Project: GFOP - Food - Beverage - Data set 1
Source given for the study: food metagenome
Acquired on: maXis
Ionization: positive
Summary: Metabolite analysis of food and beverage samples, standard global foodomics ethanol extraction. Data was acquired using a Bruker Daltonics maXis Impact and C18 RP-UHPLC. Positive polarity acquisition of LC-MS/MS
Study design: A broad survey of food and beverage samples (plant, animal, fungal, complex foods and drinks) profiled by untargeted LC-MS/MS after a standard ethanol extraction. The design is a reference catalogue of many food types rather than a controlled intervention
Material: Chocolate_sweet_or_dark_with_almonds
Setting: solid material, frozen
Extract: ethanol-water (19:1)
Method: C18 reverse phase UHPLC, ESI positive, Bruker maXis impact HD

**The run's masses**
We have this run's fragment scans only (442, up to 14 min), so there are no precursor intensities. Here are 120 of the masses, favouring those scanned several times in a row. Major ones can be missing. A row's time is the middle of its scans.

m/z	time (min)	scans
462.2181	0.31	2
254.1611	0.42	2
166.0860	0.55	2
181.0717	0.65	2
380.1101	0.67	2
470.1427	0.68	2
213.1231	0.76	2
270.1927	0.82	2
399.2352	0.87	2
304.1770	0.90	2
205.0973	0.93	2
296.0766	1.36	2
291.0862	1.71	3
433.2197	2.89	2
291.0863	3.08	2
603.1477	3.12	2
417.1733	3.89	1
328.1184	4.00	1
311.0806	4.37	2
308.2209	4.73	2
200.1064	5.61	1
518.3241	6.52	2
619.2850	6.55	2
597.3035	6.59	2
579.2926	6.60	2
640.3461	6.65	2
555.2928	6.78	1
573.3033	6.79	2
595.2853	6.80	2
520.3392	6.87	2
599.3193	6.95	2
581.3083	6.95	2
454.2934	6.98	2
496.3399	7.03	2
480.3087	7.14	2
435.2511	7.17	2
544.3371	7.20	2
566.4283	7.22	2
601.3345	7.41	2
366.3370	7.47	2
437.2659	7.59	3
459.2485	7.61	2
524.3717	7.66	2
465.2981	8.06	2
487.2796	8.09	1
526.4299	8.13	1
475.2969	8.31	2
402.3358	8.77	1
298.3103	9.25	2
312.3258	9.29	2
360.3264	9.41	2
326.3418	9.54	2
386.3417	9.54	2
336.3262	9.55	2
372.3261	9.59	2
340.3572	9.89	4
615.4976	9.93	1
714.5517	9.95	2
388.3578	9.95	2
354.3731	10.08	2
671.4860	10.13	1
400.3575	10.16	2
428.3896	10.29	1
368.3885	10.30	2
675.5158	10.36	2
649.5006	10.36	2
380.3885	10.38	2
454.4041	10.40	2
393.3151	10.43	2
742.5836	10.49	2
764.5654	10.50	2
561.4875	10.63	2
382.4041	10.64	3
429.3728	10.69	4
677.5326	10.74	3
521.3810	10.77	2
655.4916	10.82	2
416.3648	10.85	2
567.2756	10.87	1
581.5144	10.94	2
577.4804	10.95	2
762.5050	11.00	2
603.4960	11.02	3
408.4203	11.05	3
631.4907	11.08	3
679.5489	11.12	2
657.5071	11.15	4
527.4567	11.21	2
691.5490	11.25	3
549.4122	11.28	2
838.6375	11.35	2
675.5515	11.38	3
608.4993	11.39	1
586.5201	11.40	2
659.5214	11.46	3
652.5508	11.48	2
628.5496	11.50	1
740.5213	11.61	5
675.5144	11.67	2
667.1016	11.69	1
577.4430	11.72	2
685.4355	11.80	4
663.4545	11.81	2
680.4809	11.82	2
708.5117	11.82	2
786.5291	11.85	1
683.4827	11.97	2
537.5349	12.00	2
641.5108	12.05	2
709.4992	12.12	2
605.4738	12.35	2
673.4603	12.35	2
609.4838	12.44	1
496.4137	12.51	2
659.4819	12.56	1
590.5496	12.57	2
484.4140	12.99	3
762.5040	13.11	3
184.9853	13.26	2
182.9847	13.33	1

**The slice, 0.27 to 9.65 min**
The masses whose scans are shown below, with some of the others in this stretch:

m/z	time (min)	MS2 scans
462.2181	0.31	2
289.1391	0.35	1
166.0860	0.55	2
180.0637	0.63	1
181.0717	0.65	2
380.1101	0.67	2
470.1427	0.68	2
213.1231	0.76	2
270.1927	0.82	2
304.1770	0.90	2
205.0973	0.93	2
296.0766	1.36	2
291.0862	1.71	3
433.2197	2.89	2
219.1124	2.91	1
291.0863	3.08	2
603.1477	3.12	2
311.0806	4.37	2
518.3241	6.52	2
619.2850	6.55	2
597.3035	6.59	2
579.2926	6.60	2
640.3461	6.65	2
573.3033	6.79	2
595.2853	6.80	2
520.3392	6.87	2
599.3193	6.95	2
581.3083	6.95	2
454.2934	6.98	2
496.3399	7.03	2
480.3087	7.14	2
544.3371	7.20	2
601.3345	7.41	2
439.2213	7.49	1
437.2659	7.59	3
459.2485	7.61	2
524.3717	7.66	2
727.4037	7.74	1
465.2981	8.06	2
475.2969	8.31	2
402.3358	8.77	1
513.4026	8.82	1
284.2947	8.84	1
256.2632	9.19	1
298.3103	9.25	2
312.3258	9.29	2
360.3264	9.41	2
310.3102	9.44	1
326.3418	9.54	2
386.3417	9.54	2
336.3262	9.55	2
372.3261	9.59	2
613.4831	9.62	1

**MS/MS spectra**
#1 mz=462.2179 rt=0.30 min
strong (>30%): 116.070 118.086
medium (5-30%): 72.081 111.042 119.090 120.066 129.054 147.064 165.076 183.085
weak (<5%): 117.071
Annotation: By mass alone: 129.054 C6H9O3+, 118.086 C5H12NO2+, 116.070 C5H10NO2+, 72.081 C4H10N+. No confident formula. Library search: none.

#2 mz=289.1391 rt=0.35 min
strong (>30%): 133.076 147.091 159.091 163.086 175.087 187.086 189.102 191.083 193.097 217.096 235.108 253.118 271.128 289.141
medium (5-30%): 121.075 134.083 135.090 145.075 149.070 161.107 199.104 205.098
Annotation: Neutral losses: H2O to 271.128, 2 H2O to 253.118. No confident formula. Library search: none.

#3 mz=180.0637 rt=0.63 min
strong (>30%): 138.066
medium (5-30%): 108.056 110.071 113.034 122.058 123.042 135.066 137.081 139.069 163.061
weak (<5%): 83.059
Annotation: By mass alone: 138.066 C6H8N3O+, 135.066 C6H7N4+, 113.034 C4H5N2O2+, 110.071 C5H8N3+, 108.056 C5H6N3+. No confident formula. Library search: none.

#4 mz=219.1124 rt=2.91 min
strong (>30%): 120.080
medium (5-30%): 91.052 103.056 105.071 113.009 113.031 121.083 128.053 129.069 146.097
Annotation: By mass alone: 129.069 C10H9+, 120.080 C8H10N+. Tentative formulas, best first: C12H15N2O2+, score 0.20. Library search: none.

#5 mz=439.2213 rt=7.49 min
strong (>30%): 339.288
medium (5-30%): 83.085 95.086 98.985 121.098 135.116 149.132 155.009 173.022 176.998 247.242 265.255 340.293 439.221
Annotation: By mass alone: 149.132 C11H17+, 135.116 C10H15+, 95.086 C7H11+, 83.085 C6H11+. No confident formula. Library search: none.

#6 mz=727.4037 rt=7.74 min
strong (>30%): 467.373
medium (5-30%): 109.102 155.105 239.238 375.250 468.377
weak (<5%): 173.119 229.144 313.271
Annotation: Fragments: 467.373 C28H51O5+, 155.105 C9H15O2+. Likely the lipid PI 25:1;O (C34H63O14P, [M+H]+).

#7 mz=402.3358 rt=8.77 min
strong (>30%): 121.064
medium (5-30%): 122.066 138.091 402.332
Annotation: A weak lead: FA 18:1 amide of tyramine, C26H43NO2, [M+H]+.

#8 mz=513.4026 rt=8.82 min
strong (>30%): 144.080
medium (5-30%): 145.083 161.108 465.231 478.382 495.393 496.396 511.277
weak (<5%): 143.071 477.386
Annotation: Fragment formulas: 495.393 C32H51N2O2+, 144.080 C10H10N+. Likely formula C32H52N2O3 ([M+H]+, ion C32H53N2O3+).
Chance of each structure for C32H52N2O3 [M+H]+:
  O=C(O)CCCCCCCCCCCCCCCCCCCCC(=O)NCCc1c[nH]c2ccccc12 (in silico): 0.09
  COC(=O)CCCCCCCCCCCCCCCCCCCC(=O)NCCc1c[nH]c2ccccc12 (in silico): 0.05
  not listed: 0.86

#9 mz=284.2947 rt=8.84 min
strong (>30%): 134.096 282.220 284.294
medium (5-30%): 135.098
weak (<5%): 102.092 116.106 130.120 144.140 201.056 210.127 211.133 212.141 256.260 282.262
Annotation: Ion formula probably C18H38NO+.

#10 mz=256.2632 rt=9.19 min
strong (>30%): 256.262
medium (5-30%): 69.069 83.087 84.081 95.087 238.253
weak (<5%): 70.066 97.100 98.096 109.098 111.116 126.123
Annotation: Ion formula C16H34NO+; adduct and structure open. A better scan would help confirm this.

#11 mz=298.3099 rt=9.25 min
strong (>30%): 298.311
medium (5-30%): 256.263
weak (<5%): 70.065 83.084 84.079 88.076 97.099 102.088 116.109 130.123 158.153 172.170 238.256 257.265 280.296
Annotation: Likely formula C19H39NO ([M+H]+, ion C19H40NO+).

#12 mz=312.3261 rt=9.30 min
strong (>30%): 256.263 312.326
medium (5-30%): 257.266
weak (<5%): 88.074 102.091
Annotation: Neutral losses: C4H8 to 256.263. Likely formula C20H41NO ([M+H]+, ion C20H42NO+).
Chance of each structure for C20H41NO [M+H]+:
  Palmitamide, N-isobutyl-, CCCCCCCCCCCCCCCC(=O)NCC(C)C: 0.09
  N-butylhexadecanamide, CCCCCCCCCCCCCCCC(=O)NCCCC: 0.08
  not listed: 0.83

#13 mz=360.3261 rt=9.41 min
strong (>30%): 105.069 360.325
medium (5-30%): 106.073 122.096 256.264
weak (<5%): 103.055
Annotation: [M+H]+ of C24H41NO; probably C16 0 N-Acyl 2-phenylethylamine, CCCCCCCCCCCCCCCC(=O)NCCc1ccccc1 or a near isomer. Class: Fatty Acyls.

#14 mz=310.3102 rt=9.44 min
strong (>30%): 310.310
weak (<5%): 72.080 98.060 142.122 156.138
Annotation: Likely formula C20H39NO ([M+H]+, ion C20H40NO+).

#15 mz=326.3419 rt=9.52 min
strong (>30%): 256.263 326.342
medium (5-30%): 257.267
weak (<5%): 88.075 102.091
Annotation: Likely formula C21H43NO ([M+H]+, ion C21H44NO+). Class: Fatty Acyls.
Chance of each structure for C21H43NO [M+H]+:
  amylamine-C16:0, CCCCCCCCCCCCCCCC(=O)NCCCCC: 0.16
  N-(3-methylbutyl)hexadecanamide, CCCCCCCCCCCCCCCC(=O)NCCC(C)C: 0.10
  CCCCCCCCCCCCCCCC(=O)NCC(C)CC (in silico): 0.06
  not listed: 0.68

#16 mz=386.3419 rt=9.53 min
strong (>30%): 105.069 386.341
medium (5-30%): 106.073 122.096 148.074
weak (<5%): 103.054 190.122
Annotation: A weak lead: FA 18:1 amide of phenethylamine, C26H43NO, [M+H]+.

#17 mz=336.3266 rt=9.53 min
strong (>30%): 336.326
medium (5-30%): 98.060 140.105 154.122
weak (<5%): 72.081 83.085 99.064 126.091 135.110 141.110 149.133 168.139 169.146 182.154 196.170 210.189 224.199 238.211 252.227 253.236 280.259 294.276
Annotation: A weak lead: FA 18:2 amide of isobutylamine, C22H41NO, [M+H]+. A better scan would help confirm this.

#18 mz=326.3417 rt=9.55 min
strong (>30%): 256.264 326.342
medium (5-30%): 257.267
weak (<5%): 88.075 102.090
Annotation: Likely formula C21H43NO ([M+H]+, ion C21H44NO+). Class: Fatty Acyls.
Chance of each structure for C21H43NO [M+H]+:
  amylamine-C16:0, CCCCCCCCCCCCCCCC(=O)NCCCCC: 0.16
  N-(3-methylbutyl)hexadecanamide, CCCCCCCCCCCCCCCC(=O)NCCC(C)C: 0.10
  CCCCCCCCCCCCCCCC(=O)NCC(C)CC (in silico): 0.06
  not listed: 0.68

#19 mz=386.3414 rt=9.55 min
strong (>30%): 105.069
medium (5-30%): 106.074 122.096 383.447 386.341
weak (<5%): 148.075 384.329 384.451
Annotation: Peaks explained: 122.096 C8H12N+, 105.069 C8H9+. A weak lead: FA 18:1 amide of phenethylamine, C26H43NO, [M+H]+.

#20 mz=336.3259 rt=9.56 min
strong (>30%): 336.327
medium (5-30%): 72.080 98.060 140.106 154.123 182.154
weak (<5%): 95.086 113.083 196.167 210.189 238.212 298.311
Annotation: Peaks explained: 182.154 C11H20NO+, 98.060 C5H8NO+. A weak lead: FA 18:1 amide of pyrrolidine, C22H41NO, [M+H]+.

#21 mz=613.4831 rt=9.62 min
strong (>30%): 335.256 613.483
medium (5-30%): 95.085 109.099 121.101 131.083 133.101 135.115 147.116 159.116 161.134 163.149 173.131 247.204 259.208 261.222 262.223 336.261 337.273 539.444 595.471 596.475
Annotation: Neutral losses: H2O to 595.471. Likely formula C39H64O5 ([M+H]+, ion C39H65O5+). Class: Glycerolipids.

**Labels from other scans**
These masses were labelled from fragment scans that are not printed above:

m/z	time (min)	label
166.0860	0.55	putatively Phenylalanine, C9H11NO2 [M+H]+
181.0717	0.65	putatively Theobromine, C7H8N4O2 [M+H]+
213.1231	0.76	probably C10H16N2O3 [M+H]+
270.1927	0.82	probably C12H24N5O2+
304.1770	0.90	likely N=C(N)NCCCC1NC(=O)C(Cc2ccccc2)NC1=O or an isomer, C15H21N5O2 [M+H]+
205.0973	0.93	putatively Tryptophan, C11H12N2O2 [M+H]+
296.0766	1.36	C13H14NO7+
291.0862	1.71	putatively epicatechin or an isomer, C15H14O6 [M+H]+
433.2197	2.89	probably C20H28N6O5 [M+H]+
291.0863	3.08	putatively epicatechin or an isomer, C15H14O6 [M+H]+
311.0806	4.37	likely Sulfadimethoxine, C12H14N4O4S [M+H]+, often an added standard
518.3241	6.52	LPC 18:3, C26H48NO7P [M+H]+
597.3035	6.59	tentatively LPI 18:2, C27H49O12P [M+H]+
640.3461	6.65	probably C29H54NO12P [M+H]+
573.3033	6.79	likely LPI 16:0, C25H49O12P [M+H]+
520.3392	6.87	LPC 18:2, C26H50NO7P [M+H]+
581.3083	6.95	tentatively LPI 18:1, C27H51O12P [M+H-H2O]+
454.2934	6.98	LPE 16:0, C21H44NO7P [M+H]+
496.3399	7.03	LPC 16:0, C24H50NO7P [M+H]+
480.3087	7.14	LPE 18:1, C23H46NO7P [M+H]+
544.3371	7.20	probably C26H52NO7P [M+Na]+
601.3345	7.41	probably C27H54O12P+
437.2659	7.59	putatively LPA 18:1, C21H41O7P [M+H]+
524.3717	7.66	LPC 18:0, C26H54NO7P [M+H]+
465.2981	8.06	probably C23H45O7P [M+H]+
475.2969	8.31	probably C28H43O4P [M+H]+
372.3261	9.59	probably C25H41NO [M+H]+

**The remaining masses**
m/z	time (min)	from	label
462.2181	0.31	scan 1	unknown
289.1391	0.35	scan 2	unknown
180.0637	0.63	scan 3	unknown
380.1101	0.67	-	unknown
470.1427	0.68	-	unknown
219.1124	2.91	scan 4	unknown
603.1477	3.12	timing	probably [2M+Na]+ of the molecule that gives 291.0863 (putatively epicatechin or an isomer)
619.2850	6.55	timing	probably [M+Na]+ of the molecule that gives 597.3035 (tentatively LPI 18:2)
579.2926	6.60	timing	probably [M+H-H2O]+ of the molecule that gives 597.3035 (tentatively LPI 18:2)
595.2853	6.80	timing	probably [M+Na]+ of the molecule that gives 573.3033 (likely LPI 16:0)
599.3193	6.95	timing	probably [M+H]+ of the molecule that gives 581.3083 (tentatively LPI 18:1)
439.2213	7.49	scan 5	unknown
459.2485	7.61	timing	probably [M+Na]+ of the molecule that gives 437.2659 (putatively LPA 18:1)
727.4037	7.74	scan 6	likely PI 25:1;O, C34H63O14P [M+H]+
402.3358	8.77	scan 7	tentatively FA 18:1 amide of tyramine, C26H43NO2 [M+H]+
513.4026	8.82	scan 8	probably C32H52N2O3 [M+H]+
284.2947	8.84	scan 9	tentatively C18H38NO+
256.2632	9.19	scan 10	probably C16H34NO+
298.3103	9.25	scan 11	probably C19H39NO [M+H]+
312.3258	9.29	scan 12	probably C20H41NO [M+H]+
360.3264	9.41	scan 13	likely C16 0 N-Acyl 2-phenylethylamine or an isomer, C24H41NO [M+H]+
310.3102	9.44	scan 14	probably C20H39NO [M+H]+
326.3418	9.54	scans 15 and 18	probably C21H43NO [M+H]+
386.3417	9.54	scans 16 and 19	tentatively FA 18:1 amide of phenethylamine, C26H43NO [M+H]+
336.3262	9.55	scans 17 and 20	tentatively FA 18:2 amide of isobutylamine, C22H41NO [M+H]+
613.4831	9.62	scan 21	probably C39H64O5 [M+H]+

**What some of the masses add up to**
- At 3.08 min, 2 masses probably come from one molecule, putatively epicatechin or an isomer (C15H14O6): 291.0863 [M+H]+ and 603.1477 [2M+Na]+.
- At 6.59 min, 3 masses probably come from one molecule, tentatively LPI 18:2 (C27H49O12P): 597.3035 [M+H]+, 619.2850 [M+Na]+ and 579.2926 [M+H-H2O]+.
- At 6.79 min, 2 masses probably come from one molecule, likely LPI 16:0 (C25H49O12P): 573.3033 [M+H]+ and 595.2853 [M+Na]+.
- At 6.95 min, 2 masses probably come from one molecule, tentatively LPI 18:1 (C27H51O12P): 581.3083 [M+H-H2O]+ and 599.3193 [M+H]+.
- At 7.59 min, 2 masses probably come from one molecule, putatively LPA 18:1 (C21H41O7P): 437.2659 [M+H]+ and 459.2485 [M+Na]+.